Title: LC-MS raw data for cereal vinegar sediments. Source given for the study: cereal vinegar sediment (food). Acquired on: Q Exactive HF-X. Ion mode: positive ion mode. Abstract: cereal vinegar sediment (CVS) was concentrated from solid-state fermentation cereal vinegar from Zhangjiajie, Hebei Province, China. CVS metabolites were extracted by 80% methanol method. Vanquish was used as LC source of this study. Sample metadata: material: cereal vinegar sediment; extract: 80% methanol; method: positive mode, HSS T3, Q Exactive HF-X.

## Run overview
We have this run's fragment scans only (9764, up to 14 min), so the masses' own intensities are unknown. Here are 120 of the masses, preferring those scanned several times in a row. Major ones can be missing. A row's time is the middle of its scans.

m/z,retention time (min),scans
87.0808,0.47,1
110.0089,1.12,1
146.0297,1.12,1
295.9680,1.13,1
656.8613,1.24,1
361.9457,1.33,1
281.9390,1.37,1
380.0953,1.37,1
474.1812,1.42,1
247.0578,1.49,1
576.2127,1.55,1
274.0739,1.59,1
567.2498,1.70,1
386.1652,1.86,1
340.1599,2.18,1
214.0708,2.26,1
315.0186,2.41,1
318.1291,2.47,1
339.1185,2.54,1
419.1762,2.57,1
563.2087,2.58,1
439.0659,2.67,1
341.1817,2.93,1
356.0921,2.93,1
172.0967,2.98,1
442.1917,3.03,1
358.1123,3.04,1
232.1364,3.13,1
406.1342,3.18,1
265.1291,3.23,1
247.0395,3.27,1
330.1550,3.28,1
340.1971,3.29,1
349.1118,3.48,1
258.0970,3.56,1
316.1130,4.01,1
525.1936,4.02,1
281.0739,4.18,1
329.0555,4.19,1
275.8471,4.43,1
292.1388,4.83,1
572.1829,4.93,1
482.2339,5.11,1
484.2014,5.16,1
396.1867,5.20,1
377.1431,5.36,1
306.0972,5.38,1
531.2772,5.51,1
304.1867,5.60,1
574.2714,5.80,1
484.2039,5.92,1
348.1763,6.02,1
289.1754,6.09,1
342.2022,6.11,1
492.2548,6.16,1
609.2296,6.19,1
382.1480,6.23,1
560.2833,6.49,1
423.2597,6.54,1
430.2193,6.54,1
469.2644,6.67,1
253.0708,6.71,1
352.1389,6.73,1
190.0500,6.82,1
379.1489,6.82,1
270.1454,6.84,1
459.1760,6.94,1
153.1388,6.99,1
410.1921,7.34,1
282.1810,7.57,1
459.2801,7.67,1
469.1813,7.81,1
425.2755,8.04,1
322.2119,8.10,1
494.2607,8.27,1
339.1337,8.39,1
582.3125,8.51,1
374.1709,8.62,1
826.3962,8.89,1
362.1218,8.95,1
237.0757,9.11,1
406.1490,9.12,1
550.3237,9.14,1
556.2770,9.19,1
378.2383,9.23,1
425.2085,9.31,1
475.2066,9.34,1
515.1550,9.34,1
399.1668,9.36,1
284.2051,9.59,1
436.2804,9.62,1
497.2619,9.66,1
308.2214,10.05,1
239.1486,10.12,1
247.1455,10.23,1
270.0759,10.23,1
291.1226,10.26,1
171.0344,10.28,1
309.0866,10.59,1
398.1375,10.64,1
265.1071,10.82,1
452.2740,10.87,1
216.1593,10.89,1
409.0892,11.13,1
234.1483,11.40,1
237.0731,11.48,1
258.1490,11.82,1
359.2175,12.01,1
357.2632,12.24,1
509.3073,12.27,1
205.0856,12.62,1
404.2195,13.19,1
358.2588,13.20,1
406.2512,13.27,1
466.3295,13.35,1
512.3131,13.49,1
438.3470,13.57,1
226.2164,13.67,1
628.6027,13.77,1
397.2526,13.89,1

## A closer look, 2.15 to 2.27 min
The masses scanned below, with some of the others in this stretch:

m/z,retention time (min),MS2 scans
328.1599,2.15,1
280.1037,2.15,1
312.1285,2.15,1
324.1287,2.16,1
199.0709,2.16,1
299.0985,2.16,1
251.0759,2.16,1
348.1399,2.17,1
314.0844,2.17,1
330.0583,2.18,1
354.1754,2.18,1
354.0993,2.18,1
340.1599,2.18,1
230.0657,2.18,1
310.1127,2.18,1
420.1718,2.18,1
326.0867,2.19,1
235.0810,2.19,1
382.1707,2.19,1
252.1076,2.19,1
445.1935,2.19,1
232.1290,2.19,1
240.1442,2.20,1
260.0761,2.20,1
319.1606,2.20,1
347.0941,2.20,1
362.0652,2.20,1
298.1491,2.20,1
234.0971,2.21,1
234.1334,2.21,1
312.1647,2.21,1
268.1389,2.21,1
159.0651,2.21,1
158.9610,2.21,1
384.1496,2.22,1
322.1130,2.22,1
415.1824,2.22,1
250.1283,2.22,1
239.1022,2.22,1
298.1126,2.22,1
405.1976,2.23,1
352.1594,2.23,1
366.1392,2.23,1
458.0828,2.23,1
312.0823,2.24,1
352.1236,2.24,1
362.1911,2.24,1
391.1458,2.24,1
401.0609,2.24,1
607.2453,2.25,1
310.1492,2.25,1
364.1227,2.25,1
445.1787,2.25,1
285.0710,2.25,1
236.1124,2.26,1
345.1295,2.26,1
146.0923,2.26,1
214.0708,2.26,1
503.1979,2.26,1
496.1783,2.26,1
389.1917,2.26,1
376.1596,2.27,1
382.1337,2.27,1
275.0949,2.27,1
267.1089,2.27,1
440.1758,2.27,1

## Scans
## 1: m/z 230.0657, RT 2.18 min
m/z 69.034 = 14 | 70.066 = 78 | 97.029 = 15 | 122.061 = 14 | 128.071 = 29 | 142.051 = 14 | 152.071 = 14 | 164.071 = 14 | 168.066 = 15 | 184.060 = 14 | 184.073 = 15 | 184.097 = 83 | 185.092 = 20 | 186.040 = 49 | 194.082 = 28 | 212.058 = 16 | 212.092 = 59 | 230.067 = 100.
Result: Best ion formula, uncertain: C9H12NO6+. The call may need more than this one scan. (p = 0.81).
Peaks: 230.067 precursor | 186.040 C7H8NO5+ loss of C2H4O | 168.066 C8H10NO3+ loss of CH2O3 | 152.071 C8H10NO2+ loss of CH2O4 | 142.051 C6H8NO3+ loss of C3H4O3 | 128.071 C6H10NO2+ | 122.061 C7H8NO+ | 97.029 C5H5O2+ | 70.066 C4H8N+ | 69.034 C4H5O+

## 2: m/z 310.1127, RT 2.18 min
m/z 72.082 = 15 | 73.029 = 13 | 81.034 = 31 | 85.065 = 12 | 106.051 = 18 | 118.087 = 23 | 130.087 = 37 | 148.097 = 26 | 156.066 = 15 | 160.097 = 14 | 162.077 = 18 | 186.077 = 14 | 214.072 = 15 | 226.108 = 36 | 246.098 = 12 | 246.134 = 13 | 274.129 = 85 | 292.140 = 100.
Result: Ion C11H20NO9+, likely [M+H]+ of C11H19NO9; structure open. (p = 0.75).
Peaks: 246.098 C10H16NO6+ loss of CH2O2 + H2O | 214.072 C9H12NO5+ | 186.077 C8H12NO4+ | 162.077 C6H12NO4+ | 160.097 C7H14NO3+ | 156.066 C7H10NO3+ | 148.097 C6H14NO3+ | 130.087 C6H12NO2+ | 118.087 C5H12NO2+ | 106.051 C3H8NO3+ | 85.065 C5H9O+ | 81.034 C5H5O+ | 73.029 C3H5O2+ | 72.082 C4H10N+

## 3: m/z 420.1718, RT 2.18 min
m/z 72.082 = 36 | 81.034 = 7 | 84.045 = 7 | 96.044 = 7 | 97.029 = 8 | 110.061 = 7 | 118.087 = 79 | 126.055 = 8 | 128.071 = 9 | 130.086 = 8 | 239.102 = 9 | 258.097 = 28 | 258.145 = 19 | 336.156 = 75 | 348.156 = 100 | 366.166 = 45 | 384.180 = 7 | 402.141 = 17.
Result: Low-mass fragments fit 128.071 C6H10NO2+, 126.055 C6H8NO2+, 118.087 C5H12NO2+, 110.061 C6H8NO+, 97.029 C5H5O2+, 84.045 C4H6NO+, 81.034 C5H5O+, 72.082 C4H10N+. No confident formula. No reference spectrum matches.

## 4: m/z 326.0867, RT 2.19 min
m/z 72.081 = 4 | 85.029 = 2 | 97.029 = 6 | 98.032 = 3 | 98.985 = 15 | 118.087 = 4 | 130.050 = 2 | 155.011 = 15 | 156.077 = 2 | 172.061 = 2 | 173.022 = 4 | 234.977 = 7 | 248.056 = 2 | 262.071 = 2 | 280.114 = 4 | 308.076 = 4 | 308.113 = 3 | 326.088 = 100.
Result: Mass differences fit CH2O2 + H2O to 262.071. Low-mass fragments fit 156.077 C6H10N3O2+, 130.050 C5H8NO3+, 118.087 C5H12NO2+, 97.029 C5H5O2+, 85.029 C4H5O2+, 72.081 C4H10N+. No confident formula. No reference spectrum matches.

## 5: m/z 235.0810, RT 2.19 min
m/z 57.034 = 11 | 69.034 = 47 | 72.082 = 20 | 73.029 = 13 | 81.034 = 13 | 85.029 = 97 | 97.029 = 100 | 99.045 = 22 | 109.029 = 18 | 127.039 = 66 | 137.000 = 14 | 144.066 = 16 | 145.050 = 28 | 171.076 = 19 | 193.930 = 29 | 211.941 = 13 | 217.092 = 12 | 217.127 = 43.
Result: Best ion formula, uncertain: C9H15O7+. (p = 0.89).
Peaks: 145.050 C6H9O4+ loss of C3H6O3 | 127.039 C6H7O3+ | 109.029 C6H5O2+ | 99.045 C5H7O2+ | 97.029 C5H5O2+ | 85.029 C4H5O2+ | 81.034 C5H5O+ | 73.029 C3H5O2+ | 69.034 C4H5O+ | 57.034 C3H5O+

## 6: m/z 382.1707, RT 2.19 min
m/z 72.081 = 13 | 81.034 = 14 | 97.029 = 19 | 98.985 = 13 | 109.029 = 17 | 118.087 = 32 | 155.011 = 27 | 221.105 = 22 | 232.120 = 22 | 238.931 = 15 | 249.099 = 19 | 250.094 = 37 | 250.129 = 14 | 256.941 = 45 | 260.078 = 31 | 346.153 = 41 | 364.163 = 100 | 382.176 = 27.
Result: Best ion formula, uncertain: C15H28NO10+. (p = 0.51).
Peaks: 382.176 precursor | 364.163 C15H26NO9+ loss of H2O | 250.094 C9H16NO7+ | 249.099 C10H17O7+ | 232.120 C10H18NO5+ | 221.105 C12H15NO3+• | 118.087 C5H12NO2+ | 109.029 C6H5O2+ | 97.029 C5H5O2+ | 81.034 C5H5O+ | 72.081 C4H10N+

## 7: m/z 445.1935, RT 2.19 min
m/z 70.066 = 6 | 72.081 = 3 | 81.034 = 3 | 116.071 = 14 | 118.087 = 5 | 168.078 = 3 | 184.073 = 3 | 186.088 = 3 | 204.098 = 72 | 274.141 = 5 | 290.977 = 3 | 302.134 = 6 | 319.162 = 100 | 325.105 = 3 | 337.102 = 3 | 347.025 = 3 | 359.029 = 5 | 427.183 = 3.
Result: Ion C18H29N4O9+, likely [M+H]+ of C18H28N4O9; structure open. (p = 0.76).
Peaks: 319.162 C12H23N4O6+ | 274.141 C11H20N3O5+ | 204.098 C7H14N3O4+ | 118.087 C5H12NO2+ | 116.071 C5H10NO2+ | 70.066 C4H8N+

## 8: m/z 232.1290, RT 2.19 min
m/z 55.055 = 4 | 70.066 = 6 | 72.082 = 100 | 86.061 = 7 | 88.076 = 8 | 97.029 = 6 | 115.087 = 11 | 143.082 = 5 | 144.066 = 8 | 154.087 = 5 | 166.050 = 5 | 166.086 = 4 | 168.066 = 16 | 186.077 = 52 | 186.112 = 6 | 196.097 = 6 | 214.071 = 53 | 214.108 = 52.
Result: Ion C9H18N3O4+, likely [M+H]+ of C9H17N3O4; structure open. (p = 0.75).
Peaks: 186.077 C8H12NO4+ loss of CH6N2 | 168.066 C8H10NO3+ | 154.087 C8H12NO2+ loss of CH6N2O2 | 144.066 C6H10NO3+ loss of C3H8N2O | 143.082 C6H11N2O2+ loss of C3H7NO2 | 115.087 C5H11N2O+ | 97.029 C5H5O2+ | 88.076 C4H10NO+ | 86.061 C4H8NO+ | 72.082 C4H10N+ | 70.066 C4H8N+ | 55.055 C4H7+

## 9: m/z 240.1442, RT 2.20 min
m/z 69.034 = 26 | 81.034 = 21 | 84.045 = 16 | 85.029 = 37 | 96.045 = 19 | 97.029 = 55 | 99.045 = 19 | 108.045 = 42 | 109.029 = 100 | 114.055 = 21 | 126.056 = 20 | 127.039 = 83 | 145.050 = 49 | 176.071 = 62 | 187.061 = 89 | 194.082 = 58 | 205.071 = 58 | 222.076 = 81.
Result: Low-mass fragments fit 108.045 C6H6NO+, 96.045 C5H6NO+, 84.045 C4H6NO+, 81.034 C5H5O+, 69.034 C4H5O+. No confident formula. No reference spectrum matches.

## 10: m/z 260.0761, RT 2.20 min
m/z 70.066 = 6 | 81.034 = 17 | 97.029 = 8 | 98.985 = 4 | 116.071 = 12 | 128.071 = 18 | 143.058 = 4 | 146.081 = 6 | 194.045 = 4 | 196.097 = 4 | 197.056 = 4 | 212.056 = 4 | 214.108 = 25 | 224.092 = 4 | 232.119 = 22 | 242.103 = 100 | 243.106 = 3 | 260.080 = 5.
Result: Low-mass fragments fit 146.081 C6H12NO3+, 128.071 C6H10NO2+, 116.071 C5H10NO2+, 97.029 C5H5O2+, 81.034 C5H5O+, 70.066 C4H8N+. No confident formula. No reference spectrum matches.

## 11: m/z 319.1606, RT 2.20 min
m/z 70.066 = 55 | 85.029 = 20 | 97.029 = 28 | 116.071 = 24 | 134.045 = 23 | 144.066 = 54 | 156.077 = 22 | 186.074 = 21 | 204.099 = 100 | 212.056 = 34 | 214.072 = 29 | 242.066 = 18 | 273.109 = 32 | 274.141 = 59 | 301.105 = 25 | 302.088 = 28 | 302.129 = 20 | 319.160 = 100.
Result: Mass differences fit CH3NO to 274.141. Formula candidates: C12H23N4O6+, score 0.71. The first would be C12H22N4O6 as [M+H]+. If C12H23N4O6+: peaks explained: 274.141 C11H20N3O5+, 273.109 C11H17N2O6+, 214.072 C9H12NO5+, 212.056 C9H10NO5+, 204.099 C7H14N3O4+, 156.077 C6H10N3O2+, 144.066 C6H10NO3+, 134.045 C4H8NO4+, 116.071 C5H10NO2+, 97.029 C5H5O2+, 85.029 C4H5O2+, 70.066 C4H8N+. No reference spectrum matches.

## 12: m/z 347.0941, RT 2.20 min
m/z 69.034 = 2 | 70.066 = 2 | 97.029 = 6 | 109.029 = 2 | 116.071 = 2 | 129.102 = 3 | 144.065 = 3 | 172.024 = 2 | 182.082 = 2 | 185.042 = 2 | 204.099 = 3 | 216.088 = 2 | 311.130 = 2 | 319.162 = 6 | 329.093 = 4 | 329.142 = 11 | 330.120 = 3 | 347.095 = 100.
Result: Mass differences fit C6H10O5 to 185.042. Low-mass fragments fit 129.102 C6H13N2O+, 116.071 C5H10NO2+, 109.029 C6H5O2+, 97.029 C5H5O2+, 70.066 C4H8N+, 69.034 C4H5O+. No confident formula. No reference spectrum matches.

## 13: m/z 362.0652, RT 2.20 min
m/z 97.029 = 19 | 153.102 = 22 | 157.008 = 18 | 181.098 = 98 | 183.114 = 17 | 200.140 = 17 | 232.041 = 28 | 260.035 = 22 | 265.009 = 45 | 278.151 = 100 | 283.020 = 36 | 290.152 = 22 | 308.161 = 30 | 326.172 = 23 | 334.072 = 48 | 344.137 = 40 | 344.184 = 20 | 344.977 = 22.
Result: Mass differences fit CO to 334.072. Low-mass fragments fit 97.029 C5H5O2+. No confident formula. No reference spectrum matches.

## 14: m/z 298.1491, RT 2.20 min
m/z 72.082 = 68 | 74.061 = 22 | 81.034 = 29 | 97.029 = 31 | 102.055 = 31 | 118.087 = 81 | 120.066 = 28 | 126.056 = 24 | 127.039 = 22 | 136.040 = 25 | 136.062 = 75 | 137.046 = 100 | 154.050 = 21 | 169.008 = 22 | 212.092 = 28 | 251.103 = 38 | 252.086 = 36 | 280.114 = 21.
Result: Best ion formula, uncertain: C11H24NO8+. Another ion of the same compound would help confirm this. (p = 0.56).
Peaks: 212.092 C10H14NO4+ | 154.050 C7H8NO3+ | 136.040 C7H6NO2+ | 127.039 C6H7O3+ | 126.056 C6H8NO2+ | 120.066 C4H10NO3+ | 118.087 C5H12NO2+ | 102.055 C4H8NO2+ | 97.029 C5H5O2+ | 81.034 C5H5O+ | 74.061 C3H8NO+ | 72.082 C4H10N+

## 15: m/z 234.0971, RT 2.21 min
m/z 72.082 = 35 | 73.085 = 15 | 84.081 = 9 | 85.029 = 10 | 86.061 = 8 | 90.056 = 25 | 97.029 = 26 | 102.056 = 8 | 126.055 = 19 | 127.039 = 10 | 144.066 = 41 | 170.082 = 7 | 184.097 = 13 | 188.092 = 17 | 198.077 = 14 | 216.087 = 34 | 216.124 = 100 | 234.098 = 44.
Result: Ion formula C9H16NO6+; adduct and structure open. (p = 1.00).
Peaks: 234.098 precursor | 216.087 C9H14NO5+ loss of H2O | 198.077 C9H12NO4+ loss of 2 H2O | 188.092 C8H14NO4+ loss of CH2O2 | 170.082 C8H12NO3+ loss of CH2O2 + H2O | 144.066 C6H10NO3+ loss of C3H6O3 | 127.039 C6H7O3+ | 126.055 C6H8NO2+ | 102.056 C4H8NO2+ | 97.029 C5H5O2+ | 90.056 C3H8NO2+ | 86.061 C4H8NO+ | 85.029 C4H5O2+ | 84.081 C5H10N+ | 72.082 C4H10N+

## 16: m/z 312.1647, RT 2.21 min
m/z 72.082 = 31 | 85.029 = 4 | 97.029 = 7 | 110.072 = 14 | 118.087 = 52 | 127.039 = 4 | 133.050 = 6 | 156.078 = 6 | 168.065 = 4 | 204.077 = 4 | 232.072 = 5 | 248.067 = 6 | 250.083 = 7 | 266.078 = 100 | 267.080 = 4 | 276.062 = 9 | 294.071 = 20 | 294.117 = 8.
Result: Low-mass fragments fit 156.078 C6H10N3O2+, 133.050 C5H9O4+, 118.087 C5H12NO2+, 110.072 C5H8N3+, 97.029 C5H5O2+, 72.082 C4H10N+. No confident formula. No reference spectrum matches.

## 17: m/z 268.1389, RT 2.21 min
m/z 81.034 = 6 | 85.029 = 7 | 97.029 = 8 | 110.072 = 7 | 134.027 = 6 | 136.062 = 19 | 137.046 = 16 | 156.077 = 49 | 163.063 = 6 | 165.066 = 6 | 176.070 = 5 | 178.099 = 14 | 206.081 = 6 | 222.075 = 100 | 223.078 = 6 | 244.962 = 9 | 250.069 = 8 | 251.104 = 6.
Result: Best ion formula, uncertain: C10H22NO7+. Another ion of the same compound would help confirm this. (p = 0.88).
Peaks: 97.029 C5H5O2+ | 85.029 C4H5O2+ | 81.034 C5H5O+

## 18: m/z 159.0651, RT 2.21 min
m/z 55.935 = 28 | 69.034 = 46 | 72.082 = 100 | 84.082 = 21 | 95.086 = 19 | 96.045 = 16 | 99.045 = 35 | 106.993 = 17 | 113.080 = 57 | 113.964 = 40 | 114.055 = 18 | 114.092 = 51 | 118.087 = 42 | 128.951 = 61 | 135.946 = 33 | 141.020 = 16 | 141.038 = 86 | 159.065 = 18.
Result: Mass differences fit C2H4O2 to 99.045. Low-mass fragments fit 114.055 C5H8NO2+, 99.045 C5H7O2+, 96.045 C5H6NO+, 69.034 C4H5O+. No confident formula. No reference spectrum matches.

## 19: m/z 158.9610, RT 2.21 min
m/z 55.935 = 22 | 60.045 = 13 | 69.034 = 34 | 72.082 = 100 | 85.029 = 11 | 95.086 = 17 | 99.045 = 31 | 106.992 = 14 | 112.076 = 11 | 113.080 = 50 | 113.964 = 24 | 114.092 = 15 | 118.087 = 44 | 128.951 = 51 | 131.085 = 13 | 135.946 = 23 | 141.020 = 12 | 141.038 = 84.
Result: Mass differences fit CH2O to 128.951. No confident formula. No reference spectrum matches.

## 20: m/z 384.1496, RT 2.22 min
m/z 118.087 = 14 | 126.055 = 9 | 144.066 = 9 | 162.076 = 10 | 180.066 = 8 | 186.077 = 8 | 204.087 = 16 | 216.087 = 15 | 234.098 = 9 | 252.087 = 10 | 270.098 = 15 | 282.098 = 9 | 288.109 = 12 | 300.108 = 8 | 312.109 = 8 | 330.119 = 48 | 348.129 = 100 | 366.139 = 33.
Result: Ion C14H26NO11+, likely [M+H]+ of C14H25NO11; structure open.

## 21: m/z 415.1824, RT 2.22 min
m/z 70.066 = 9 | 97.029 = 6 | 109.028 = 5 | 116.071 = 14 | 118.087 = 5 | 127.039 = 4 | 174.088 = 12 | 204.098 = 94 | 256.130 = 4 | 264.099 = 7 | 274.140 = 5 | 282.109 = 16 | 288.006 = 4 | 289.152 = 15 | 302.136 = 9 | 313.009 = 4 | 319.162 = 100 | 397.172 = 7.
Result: Formula candidates: C17H27N4O8+, score 0.54. The first would be C17H26N4O8 as [M+H]+. If C17H27N4O8+: assigned product ions: 397.172 C17H25N4O7+, 319.162 C12H23N4O6+, 302.136 C12H20N3O6+, 289.152 C11H21N4O5+, 282.109 C12H16N3O5+, 274.140 C11H20N3O5+, 264.099 C12H14N3O4+, 204.098 C7H14N3O4+, 174.088 C6H12N3O3+, 118.087 C5H12NO2+, 116.071 C5H10NO2+, 109.028 C6H5O2+, 97.029 C5H5O2+, 70.066 C4H8N+. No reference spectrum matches.

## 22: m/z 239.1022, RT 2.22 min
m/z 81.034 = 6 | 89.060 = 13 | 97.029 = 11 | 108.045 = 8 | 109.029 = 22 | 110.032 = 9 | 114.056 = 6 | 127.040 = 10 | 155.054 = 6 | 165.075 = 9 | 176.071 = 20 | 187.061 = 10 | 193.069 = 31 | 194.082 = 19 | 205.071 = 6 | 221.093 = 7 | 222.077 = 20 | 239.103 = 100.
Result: Mass differences fit NH3 to 222.077, H2O to 221.093, CH3NO to 194.082. Low-mass fragments fit 127.040 C6H7O3+, 114.056 C5H8NO2+, 109.029 C6H5O2+, 108.045 C6H6NO+, 97.029 C5H5O2+, 89.060 C4H9O2+, 81.034 C5H5O+. No confident formula. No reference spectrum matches.

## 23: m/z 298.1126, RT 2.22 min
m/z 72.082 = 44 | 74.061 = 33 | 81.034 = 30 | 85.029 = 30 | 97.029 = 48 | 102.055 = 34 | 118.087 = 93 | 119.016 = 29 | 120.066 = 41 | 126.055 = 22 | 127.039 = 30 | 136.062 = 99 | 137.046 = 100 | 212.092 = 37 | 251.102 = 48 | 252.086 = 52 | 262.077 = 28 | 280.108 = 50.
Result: Low-mass fragments fit 136.062 C5H6N5+, 127.039 C6H7O3+, 126.055 C6H8NO2+, 120.066 C4H10NO3+, 118.087 C5H12NO2+, 102.055 C4H8NO2+, 97.029 C5H5O2+, 85.029 C4H5O2+, 81.034 C5H5O+, 74.061 C3H8NO+, 72.082 C4H10N+. No confident formula. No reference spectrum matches.

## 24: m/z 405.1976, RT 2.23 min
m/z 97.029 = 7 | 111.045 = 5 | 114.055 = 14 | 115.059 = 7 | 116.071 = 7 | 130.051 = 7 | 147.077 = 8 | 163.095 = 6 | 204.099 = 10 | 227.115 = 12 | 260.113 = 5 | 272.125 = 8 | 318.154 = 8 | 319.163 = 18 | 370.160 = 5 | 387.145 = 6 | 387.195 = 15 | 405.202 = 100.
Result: Ion C16H29N4O8+, likely [M+H]+ of C16H28N4O8; structure open. (p = 0.70).
Peaks: 405.202 precursor | 319.163 C12H23N4O6+ loss of C4H6O2 | 318.154 C12H22N4O6+• | 272.125 C11H18N3O5+ | 260.113 C11H18NO6+ | 227.115 C9H15N4O3+ | 204.099 C7H14N3O4+ | 147.077 C5H11N2O3+ | 130.051 C5H8NO3+ | 116.071 C5H10NO2+ | 114.055 C5H8NO2+ | 111.045 C6H7O2+ | 97.029 C5H5O2+

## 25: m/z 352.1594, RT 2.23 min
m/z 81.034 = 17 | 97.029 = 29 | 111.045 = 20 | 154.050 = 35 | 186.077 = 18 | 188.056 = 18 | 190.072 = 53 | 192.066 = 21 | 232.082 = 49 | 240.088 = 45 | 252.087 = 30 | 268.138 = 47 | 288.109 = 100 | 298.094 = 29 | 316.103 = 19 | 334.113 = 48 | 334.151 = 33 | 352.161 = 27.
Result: Best ion formula, uncertain: C14H26NO9+. Another ion of the same compound would help confirm this. (p = 0.53).
Peaks: 352.161 precursor | 334.151 C14H24NO8+ loss of H2O | 288.109 C12H18NO7+ | 252.087 C12H14NO5+ | 240.088 C11H14NO5+ | 232.082 C9H14NO6+ | 192.066 C10H10NO3+ | 190.072 C7H12NO5+ | 188.056 C7H10NO5+ | 186.077 C8H12NO4+ | 154.050 C7H8NO3+ | 111.045 C6H7O2+ | 97.029 C5H5O2+ | 81.034 C5H5O+

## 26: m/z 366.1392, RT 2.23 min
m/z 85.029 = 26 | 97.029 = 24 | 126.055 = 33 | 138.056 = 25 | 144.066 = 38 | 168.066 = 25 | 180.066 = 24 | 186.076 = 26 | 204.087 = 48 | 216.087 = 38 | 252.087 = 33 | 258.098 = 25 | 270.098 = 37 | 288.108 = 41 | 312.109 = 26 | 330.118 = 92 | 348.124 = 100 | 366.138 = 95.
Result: Mass differences fit 3 H2O to 312.109, C6H10O5 to 204.087, C6H12O6 to 186.076. Low-mass fragments fit 168.066 C8H10NO3+, 144.066 C6H10NO3+, 138.056 C7H8NO2+, 126.055 C6H8NO2+, 97.029 C5H5O2+, 85.029 C4H5O2+. No confident formula. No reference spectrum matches.

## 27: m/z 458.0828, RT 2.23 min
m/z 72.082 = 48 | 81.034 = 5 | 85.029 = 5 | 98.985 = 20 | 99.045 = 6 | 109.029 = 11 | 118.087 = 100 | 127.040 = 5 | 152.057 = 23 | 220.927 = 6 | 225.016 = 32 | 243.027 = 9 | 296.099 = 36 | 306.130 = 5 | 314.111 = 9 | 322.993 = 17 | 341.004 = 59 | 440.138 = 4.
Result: Low-mass fragments fit 118.087 C5H12NO2+, 109.029 C6H5O2+, 99.045 C5H7O2+, 85.029 C4H5O2+, 72.082 C4H10N+. No confident formula. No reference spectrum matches.

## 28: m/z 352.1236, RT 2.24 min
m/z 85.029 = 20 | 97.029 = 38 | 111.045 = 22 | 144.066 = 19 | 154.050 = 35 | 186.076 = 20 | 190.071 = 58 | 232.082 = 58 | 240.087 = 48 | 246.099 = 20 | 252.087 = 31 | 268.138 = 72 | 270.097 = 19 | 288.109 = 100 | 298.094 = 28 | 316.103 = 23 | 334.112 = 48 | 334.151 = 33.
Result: Mass differences fit 3 H2O to 298.094, CH2O2 + H2O to 288.109, C6H10O5 to 190.071. Low-mass fragments fit 154.050 C7H8NO3+, 144.066 C6H10NO3+, 111.045 C6H7O2+, 97.029 C5H5O2+, 85.029 C4H5O2+. No confident formula. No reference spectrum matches.

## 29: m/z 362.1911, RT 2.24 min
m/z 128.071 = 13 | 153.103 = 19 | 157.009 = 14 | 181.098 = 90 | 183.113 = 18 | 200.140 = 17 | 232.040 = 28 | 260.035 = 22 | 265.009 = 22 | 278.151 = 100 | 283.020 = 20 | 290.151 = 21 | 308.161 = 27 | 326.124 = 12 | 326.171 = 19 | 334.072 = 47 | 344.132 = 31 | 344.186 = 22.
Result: Mass differences fit 2 H2O to 326.171, 3 H2O to 308.161, C6H10O5 to 200.140. Low-mass fragments fit 153.103 C8H13N2O+, 128.071 C6H10NO2+. No confident formula. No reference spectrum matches.

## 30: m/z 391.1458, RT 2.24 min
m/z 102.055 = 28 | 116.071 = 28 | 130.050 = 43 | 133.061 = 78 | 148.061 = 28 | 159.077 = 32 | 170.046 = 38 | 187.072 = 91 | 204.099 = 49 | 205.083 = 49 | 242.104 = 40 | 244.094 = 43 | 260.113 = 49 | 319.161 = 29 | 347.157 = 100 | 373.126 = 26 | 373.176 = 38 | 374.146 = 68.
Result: Mass differences fit CO2 to 347.157. Low-mass fragments fit 170.046 C7H8NO4+, 159.077 C6H11N2O3+, 130.050 C5H8NO3+, 116.071 C5H10NO2+, 102.055 C4H8NO2+. Formula candidates: C14H23N4O9+, score 0.28. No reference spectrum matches.

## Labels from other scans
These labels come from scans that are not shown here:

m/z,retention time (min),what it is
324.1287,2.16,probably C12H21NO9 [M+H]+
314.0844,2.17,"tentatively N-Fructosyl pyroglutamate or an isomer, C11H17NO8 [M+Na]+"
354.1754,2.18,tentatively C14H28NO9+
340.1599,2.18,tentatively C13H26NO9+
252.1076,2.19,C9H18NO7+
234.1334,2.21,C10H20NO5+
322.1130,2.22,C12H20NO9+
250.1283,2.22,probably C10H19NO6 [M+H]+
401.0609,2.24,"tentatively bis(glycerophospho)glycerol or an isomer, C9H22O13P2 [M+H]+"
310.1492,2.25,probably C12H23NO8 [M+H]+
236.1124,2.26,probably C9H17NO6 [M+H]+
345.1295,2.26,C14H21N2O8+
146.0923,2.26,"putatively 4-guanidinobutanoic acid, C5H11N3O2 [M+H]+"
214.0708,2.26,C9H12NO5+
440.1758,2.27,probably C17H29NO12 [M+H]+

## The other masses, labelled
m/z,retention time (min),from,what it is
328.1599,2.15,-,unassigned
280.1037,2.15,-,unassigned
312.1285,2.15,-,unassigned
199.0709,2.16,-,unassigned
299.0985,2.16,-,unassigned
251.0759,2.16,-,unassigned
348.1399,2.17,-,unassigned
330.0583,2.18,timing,probably [M+K]+ of the molecule that gives 314.0844 (tentatively N-Fructosyl pyroglutamate or an isomer)
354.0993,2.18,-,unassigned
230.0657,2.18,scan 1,tentatively C9H12NO6+
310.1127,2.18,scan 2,probably C11H19NO9 [M+H]+
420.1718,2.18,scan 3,unassigned
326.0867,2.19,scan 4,unassigned
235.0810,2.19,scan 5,tentatively C9H15O7+
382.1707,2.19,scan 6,tentatively C15H28NO10+
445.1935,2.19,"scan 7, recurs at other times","probably C18H28N4O9 [M+H]+ (perhaps background, or a peak's tail)"
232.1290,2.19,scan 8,probably C9H17N3O4 [M+H]+
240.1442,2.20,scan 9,unassigned
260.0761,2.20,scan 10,unassigned
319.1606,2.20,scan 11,unassigned
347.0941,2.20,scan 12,unassigned
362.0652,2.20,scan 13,unassigned
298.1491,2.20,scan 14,tentatively C11H24NO8+
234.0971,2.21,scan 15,C9H16NO6+
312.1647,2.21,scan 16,unassigned
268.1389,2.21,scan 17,tentatively C10H22NO7+
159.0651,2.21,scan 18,unassigned
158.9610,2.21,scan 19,unassigned
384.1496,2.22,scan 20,probably C14H25NO11 [M+H]+
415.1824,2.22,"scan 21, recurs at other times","unassigned (perhaps background, or a peak's tail)"
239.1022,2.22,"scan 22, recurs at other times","unassigned (perhaps background, or a peak's tail)"
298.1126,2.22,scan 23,unassigned
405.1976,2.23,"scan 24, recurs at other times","probably C16H28N4O8 [M+H]+ (perhaps background, or a peak's tail)"
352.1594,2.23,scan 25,tentatively C14H26NO9+
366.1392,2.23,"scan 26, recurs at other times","unassigned (perhaps background, or a peak's tail)"
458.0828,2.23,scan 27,unassigned
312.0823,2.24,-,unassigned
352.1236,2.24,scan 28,unassigned
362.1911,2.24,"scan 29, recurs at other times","unassigned (perhaps background, or a peak's tail)"
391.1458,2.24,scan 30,unassigned
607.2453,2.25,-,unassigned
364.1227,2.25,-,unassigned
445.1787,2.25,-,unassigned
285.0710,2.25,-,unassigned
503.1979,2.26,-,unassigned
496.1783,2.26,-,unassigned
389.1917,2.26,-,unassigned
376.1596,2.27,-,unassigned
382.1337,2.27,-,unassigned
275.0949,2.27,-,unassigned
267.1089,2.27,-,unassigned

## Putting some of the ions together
- At 2.17 min, 2 masses probably come from one molecule, tentatively N-Fructosyl pyroglutamate or an isomer (C11H17NO8): 314.0844 [M+Na]+ and 330.0583 [M+K]+.